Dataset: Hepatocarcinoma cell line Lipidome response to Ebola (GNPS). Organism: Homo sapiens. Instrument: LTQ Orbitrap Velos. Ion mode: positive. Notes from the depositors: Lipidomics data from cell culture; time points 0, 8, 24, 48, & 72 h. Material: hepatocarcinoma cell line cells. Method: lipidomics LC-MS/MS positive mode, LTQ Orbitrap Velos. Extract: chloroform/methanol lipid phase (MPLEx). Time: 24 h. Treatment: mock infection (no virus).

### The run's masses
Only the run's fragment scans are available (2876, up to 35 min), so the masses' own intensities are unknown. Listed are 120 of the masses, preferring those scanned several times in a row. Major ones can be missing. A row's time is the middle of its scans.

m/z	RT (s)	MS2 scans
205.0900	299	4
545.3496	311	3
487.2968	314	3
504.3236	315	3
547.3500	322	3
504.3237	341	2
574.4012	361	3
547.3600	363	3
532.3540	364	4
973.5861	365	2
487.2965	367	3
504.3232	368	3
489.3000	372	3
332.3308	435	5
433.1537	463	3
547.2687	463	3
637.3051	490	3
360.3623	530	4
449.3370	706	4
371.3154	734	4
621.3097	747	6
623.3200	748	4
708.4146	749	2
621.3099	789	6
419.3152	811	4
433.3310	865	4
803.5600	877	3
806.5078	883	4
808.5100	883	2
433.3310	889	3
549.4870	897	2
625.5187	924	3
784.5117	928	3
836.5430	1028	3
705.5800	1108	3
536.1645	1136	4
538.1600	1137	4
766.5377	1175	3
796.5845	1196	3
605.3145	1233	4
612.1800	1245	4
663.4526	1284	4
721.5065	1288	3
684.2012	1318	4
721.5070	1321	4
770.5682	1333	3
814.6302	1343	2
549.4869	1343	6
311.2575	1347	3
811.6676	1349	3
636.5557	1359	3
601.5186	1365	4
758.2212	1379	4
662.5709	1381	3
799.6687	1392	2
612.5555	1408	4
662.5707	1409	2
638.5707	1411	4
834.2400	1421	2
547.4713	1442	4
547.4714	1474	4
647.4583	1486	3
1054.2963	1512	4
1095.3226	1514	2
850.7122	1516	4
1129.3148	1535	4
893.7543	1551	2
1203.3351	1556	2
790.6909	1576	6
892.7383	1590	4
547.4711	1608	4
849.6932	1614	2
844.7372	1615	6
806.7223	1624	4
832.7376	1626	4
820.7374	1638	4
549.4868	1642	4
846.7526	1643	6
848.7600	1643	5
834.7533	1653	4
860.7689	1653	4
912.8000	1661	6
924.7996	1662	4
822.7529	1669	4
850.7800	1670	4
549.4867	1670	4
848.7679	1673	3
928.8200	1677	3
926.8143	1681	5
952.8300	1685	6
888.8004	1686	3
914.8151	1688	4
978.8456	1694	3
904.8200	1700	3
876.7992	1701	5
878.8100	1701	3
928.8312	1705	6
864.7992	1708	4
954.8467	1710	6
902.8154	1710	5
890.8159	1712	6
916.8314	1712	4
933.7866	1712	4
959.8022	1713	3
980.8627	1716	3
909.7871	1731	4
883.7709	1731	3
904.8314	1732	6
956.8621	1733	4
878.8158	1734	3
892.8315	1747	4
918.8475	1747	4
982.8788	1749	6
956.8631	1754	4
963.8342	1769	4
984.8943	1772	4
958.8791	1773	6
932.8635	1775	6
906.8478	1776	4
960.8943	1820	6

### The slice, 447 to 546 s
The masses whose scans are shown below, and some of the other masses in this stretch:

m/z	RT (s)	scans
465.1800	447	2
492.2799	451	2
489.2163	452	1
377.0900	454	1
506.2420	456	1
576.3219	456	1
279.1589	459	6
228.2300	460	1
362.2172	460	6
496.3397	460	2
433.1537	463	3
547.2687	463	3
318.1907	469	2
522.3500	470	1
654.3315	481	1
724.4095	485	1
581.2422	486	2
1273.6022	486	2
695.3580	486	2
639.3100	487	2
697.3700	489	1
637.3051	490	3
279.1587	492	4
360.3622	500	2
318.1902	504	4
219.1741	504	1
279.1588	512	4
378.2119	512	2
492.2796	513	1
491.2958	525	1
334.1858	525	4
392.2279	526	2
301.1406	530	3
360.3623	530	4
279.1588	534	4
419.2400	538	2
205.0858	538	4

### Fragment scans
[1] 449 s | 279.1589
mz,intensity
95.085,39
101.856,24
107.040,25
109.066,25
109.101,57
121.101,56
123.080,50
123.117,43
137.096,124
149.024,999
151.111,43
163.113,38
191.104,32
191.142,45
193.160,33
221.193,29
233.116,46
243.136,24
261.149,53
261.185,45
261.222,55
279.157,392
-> Ion C16H23O4+, likely [M+H]+ of C16H22O4; structure open.
Fragment ions: 279.157 precursor; 261.149 C16H21O3+; 151.111 C10H15O+; 149.024 C8H5O3+; 137.096 C9H13O+; 123.117 C9H15+; 123.080 C8H11O+; 121.101 C9H13+; 109.101 C8H13+

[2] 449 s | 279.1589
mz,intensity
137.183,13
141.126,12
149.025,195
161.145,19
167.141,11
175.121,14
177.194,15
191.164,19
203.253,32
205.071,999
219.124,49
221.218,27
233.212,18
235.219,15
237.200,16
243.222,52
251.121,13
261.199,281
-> Ion formula C16H23O4+; adduct and structure open. This scan alone may not settle the call. Much of the strong signal is not assigned to this ion.

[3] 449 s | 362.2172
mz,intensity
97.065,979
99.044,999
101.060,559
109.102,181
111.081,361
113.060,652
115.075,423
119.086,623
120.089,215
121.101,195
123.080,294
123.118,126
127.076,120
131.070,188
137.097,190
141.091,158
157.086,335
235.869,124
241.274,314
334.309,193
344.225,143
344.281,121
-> Best ion formula, uncertain: C17H32NO7+.
Fragment ions: 157.086 C8H13O3+; 141.091 C8H13O2+; 137.097 C9H13O+; 131.070 C6H11O3+; 127.076 C7H11O2+; 123.080 C8H11O+; 121.101 C9H13+; 119.086 C9H11+; 115.075 C6H11O2+; 113.060 C6H9O2+; 111.081 C7H11O+; 109.102 C8H13+; 101.060 C5H9O2+; 99.044 C5H7O2+; 97.065 C6H9O+

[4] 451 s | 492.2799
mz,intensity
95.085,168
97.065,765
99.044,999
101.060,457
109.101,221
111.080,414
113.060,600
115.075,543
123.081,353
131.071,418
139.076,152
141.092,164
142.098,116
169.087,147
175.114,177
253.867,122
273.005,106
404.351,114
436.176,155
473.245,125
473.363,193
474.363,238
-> Ion formula C23H42NO10+; adduct and structure open.
Fragment ions: 169.087 C9H13O3+; 141.092 C8H13O2+; 139.076 C8H11O2+; 131.071 C6H11O3+; 123.081 C8H11O+; 115.075 C6H11O2+; 113.060 C6H9O2+; 111.080 C7H11O+; 109.101 C8H13+; 101.060 C5H9O2+; 99.044 C5H7O2+; 97.065 C6H9O+; 95.085 C7H11+

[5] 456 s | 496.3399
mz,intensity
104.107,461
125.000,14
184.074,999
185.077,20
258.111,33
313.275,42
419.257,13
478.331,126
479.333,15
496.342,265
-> Lipid: LPC 16:0 (C24H50NO7P, [M+H]+).
Fragment ions: 496.342 precursor; 478.331 C24H49NO6P+; 313.275 C19H37O3+; 184.074 C5H15NO4P+; 104.107 C5H14NO+

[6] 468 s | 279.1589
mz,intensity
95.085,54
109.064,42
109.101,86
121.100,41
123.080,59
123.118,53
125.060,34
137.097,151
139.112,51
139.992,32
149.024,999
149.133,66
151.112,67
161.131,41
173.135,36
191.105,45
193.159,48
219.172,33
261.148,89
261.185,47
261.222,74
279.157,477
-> Ion C16H23O4+, likely [M+H]+ of C16H22O4; structure open.
Fragment ions: 279.157 precursor; 261.148 C16H21O3+; 193.159 C13H21O+; 151.112 C10H15O+; 149.133 C11H17+; 149.024 C8H5O3+; 139.112 C9H15O+; 137.097 C9H13O+; 123.118 C9H15+; 123.080 C8H11O+; 121.100 C9H13+; 109.101 C8H13+; 109.064 C7H9O+; 95.085 C7H11+

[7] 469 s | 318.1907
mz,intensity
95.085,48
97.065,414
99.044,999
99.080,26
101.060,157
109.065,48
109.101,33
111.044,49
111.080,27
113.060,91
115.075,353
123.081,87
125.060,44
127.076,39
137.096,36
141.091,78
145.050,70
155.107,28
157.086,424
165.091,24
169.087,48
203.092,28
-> Ion C15H28NO6+, likely [M+NH4]+ of C15H24O6; structure open.
Fragment ions: 169.087 C9H13O3+; 157.086 C8H13O3+; 145.050 C6H9O4+; 141.091 C8H13O2+; 125.060 C7H9O2+; 123.081 C8H11O+; 115.075 C6H11O2+; 113.060 C6H9O2+; 111.044 C6H7O2+; 109.065 C7H9O+; 101.060 C5H9O2+; 99.044 C5H7O2+; 97.065 C6H9O+; 95.085 C7H11+

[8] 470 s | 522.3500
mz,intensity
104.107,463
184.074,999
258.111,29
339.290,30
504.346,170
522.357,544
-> Small ions: 104.107 C5H14NO+. Commonly read as 104.107 (choline), though other structures fit. Candidate ion formulas, none certain: C26H49N3NaO6+ 0.12. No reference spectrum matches.

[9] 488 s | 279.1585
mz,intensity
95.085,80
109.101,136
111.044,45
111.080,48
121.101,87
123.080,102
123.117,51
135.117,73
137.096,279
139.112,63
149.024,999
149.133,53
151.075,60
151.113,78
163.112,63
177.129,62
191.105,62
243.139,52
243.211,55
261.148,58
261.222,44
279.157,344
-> Ion C16H23O4+, likely [M+H]+ of C16H22O4; structure open.
Fragment ions: 279.157 precursor; 261.148 C16H21O3+; 243.139 C16H19O2+; 163.112 C11H15O+; 151.113 C10H15O+; 151.075 C9H11O2+; 149.133 C11H17+; 149.024 C8H5O3+; 139.112 C9H15O+; 137.096 C9H13O+; 135.117 C10H15+; 123.117 C9H15+; 123.080 C8H11O+; 121.101 C9H13+; 111.080 C7H11O+; 111.044 C6H7O2+; 109.101 C8H13+; 95.085 C7H11+

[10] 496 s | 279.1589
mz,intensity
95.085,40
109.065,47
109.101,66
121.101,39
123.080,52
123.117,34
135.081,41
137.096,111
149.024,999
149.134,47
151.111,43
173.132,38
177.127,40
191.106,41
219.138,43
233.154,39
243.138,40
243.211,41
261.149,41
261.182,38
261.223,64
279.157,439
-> Ion C16H23O4+, likely [M+H]+ of C16H22O4; structure open.
Fragment ions: 279.157 precursor; 261.149 C16H21O3+; 243.138 C16H19O2+; 219.138 C14H19O2+; 191.106 C12H15O2+; 149.024 C8H5O3+; 137.096 C9H13O+; 135.081 C9H11O+; 123.080 C8H11O+; 109.101 C8H13+; 109.065 C7H9O+; 95.085 C7H11+

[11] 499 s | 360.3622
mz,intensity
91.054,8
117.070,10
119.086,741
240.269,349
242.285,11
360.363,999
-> Ion formula C25H46N+; adduct and structure open.
Fragment ions: 360.363 precursor; 240.269 C16H34N+; 119.086 C9H11+

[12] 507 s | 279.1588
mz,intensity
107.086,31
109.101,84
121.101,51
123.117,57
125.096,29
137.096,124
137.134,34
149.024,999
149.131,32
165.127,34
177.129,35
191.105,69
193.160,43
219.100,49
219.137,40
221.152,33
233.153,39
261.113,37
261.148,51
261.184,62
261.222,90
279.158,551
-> Ion C16H23O4+, likely [M+H]+ of C16H22O4; structure open.
Chance of each structure for C16H22O4 [M+H]+: Dibutyl phthalate, CCCCOC(=O)c1ccccc1C(=O)OCCCC (0.11); Octyl hydrogen phthalate, CCCCCCCCOC(=O)c1ccccc1C(=O)O (0.04); Diisobutyl phthalate, CC(C)COC(=O)c1ccccc1C(=O)OCC(C)C (0.04); not listed (0.81)
Fragment ions: 279.158 precursor; 261.148 C16H21O3+; 219.137 C14H19O2+; 193.160 C13H21O+; 149.024 C8H5O3+; 137.096 C9H13O+; 123.117 C9H15+; 121.101 C9H13+; 109.101 C8H13+

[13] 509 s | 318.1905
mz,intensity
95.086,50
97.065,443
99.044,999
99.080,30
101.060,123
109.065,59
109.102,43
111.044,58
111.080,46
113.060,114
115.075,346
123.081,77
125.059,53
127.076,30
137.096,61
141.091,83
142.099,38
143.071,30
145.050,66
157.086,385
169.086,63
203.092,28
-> Ion formula C15H28NO6+; adduct and structure open.
Fragment ions: 169.086 C9H13O3+; 157.086 C8H13O3+; 145.050 C6H9O4+; 141.091 C8H13O2+; 137.096 C9H13O+; 125.059 C7H9O2+; 123.081 C8H11O+; 115.075 C6H11O2+; 113.060 C6H9O2+; 111.080 C7H11O+; 111.044 C6H7O2+; 109.102 C8H13+; 109.065 C7H9O+; 101.060 C5H9O2+; 99.044 C5H7O2+; 97.065 C6H9O+; 95.086 C7H11+

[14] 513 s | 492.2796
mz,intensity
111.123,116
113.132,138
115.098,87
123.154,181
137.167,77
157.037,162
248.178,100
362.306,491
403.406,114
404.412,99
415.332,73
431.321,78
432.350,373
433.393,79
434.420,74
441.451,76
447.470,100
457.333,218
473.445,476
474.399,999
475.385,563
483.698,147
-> Ion formula C23H42NO10+; adduct and structure open. This scan alone may not settle the call. Much of the strong signal is not assigned to this ion.

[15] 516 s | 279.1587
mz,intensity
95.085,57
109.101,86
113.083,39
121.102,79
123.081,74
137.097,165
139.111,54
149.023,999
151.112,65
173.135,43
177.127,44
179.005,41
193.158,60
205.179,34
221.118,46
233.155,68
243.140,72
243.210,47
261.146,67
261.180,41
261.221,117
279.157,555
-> Ion C16H23O4+, likely [M+H]+ of C16H22O4; structure open. Class: Benzene and substituted derivatives.
Fragment ions: 279.157 precursor; 221.118 C13H17O3+; 193.158 C13H21O+; 177.127 C12H17O+; 151.112 C10H15O+; 149.023 C8H5O3+; 137.097 C9H13O+; 123.081 C8H11O+; 121.102 C9H13+; 109.101 C8H13+; 95.085 C7H11+

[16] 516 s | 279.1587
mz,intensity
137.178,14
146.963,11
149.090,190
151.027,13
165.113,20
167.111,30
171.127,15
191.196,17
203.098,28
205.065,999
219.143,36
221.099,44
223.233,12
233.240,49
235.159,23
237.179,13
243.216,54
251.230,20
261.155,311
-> Ion formula C16H23O4+; adduct and structure open. This scan alone may not settle the call. Much of the strong signal is not assigned to this ion.

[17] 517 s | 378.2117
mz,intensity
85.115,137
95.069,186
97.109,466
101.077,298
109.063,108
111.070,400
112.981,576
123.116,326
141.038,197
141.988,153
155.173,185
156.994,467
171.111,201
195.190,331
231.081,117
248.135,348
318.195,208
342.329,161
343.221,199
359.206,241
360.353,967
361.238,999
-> No confident formula. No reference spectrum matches.

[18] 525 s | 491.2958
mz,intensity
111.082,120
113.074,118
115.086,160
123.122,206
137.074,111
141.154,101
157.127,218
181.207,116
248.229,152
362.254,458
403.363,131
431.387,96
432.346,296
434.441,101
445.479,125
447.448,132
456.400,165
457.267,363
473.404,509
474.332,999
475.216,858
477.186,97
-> Neutral losses: C5H7NO3 to 362.254. Small ions: 115.086 C5H11N2O+. No confident formula. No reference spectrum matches.

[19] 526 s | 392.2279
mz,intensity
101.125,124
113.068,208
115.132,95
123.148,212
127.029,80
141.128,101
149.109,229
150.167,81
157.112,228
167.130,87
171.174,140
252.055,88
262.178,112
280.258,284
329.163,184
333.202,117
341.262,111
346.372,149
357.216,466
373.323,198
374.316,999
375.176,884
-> Best ion formula, uncertain: C18H34NO8+. This scan alone may not settle the call. Much of the strong signal is not assigned to this ion.

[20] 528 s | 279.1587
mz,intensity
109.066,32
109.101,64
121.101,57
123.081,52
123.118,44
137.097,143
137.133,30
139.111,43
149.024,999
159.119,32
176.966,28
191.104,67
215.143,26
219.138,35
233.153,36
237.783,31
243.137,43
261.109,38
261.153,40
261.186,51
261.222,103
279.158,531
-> Ion C16H23O4+, likely [M+H]+ of C16H22O4; structure open.
Fragment ions: 279.158 precursor; 149.024 C8H5O3+; 139.111 C9H15O+; 137.097 C9H13O+; 123.118 C9H15+; 123.081 C8H11O+; 121.101 C9H13+; 109.101 C8H13+

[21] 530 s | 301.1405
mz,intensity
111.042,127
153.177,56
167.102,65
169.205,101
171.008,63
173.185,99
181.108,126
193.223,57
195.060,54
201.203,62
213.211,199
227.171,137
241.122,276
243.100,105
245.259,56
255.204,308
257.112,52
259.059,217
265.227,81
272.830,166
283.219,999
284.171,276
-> Best ion formula, uncertain: C16H22NaO4+. Much of the strong signal is not assigned to this ion.

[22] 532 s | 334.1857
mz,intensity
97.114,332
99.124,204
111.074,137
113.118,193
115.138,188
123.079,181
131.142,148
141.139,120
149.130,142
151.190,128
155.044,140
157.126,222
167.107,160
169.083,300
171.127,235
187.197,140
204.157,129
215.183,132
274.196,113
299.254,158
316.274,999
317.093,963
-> Small ions: 155.044 C6H7N2O3+, 141.139 C8H17N2+. No confident formula. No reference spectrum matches.

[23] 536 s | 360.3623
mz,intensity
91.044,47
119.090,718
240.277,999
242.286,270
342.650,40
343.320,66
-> Best ion formula, uncertain: C25H46N+. This scan alone may not settle the call. Much of the strong signal is not assigned to this ion.

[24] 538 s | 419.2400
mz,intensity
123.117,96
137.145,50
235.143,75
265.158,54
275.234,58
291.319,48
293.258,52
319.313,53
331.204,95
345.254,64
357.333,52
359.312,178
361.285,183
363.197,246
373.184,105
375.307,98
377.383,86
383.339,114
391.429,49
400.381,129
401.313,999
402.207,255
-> Best ion formula, uncertain: C22H36NaO6+. This scan alone may not settle the call. Much of the strong signal is not assigned to this ion.

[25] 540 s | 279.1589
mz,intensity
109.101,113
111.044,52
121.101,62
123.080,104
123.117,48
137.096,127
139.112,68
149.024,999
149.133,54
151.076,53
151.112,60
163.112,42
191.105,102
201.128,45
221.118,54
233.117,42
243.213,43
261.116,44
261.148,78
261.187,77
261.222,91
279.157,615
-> Ion C16H23O4+, likely [M+H]+ of C16H22O4; structure open.
Fragment ions: 279.157 precursor; 261.148 C16H21O3+; 233.117 C14H17O3+; 221.118 C13H17O3+; 201.128 C14H17O+; 163.112 C11H15O+; 151.112 C10H15O+; 151.076 C9H11O2+; 149.133 C11H17+; 149.024 C8H5O3+; 139.112 C9H15O+; 137.096 C9H13O+; 123.117 C9H15+; 123.080 C8H11O+; 121.101 C9H13+; 111.044 C6H7O2+; 109.101 C8H13+

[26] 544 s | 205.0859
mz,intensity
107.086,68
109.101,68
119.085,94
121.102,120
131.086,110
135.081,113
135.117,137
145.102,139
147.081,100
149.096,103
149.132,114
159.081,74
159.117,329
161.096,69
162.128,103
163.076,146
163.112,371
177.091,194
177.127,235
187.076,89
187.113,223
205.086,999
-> Best ion formula, uncertain: C12H13O3+. This scan alone may not settle the call.

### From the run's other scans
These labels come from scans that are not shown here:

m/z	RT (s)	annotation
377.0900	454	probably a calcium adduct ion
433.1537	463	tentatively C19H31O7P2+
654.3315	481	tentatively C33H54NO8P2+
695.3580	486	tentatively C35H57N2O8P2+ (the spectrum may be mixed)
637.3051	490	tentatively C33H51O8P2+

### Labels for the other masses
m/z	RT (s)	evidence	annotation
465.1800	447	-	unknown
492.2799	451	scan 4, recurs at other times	C23H42NO10+ (perhaps background, or a peak's tail)
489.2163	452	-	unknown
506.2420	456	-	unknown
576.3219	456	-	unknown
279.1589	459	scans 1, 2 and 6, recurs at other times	probably C16H22O4 [M+H]+ (perhaps background, or a peak's tail)
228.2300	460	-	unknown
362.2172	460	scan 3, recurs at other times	tentatively C17H32NO7+ (perhaps background, or a peak's tail)
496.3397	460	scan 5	LPC 16:0, C24H50NO7P [M+H]+
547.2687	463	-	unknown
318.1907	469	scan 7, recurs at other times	probably C15H24O6 [M+NH4]+ (perhaps background, or a peak's tail)
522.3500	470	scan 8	unknown
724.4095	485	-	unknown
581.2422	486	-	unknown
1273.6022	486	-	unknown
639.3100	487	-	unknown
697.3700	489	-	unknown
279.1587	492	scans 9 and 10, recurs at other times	probably C16H22O4 [M+H]+ (perhaps background, or a peak's tail)
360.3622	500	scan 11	C25H46N+
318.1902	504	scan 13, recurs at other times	C15H28NO6+ (perhaps background, or a peak's tail)
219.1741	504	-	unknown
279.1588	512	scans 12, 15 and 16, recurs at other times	probably C16H22O4 [M+H]+ (perhaps background, or a peak's tail)
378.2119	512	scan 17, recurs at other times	unknown (perhaps background, or a peak's tail)
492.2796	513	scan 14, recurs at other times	probably C23H42NO10+ (the spectrum may be mixed) (perhaps background, or a peak's tail)
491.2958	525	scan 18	unknown
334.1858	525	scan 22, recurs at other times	unknown (perhaps background, or a peak's tail)
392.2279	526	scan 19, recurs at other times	tentatively C18H34NO8+ (the spectrum may be mixed) (perhaps background, or a peak's tail)
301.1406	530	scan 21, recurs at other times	tentatively C16H22NaO4+ (the spectrum may be mixed) (perhaps background, or a peak's tail)
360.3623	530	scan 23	tentatively C25H46N+ (the spectrum may be mixed)
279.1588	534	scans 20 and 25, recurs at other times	probably C16H22O4 [M+H]+ (perhaps background, or a peak's tail)
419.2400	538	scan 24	tentatively C22H36NaO6+ (the spectrum may be mixed)
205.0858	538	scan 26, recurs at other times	tentatively C12H13O3+ (perhaps background, or a peak's tail)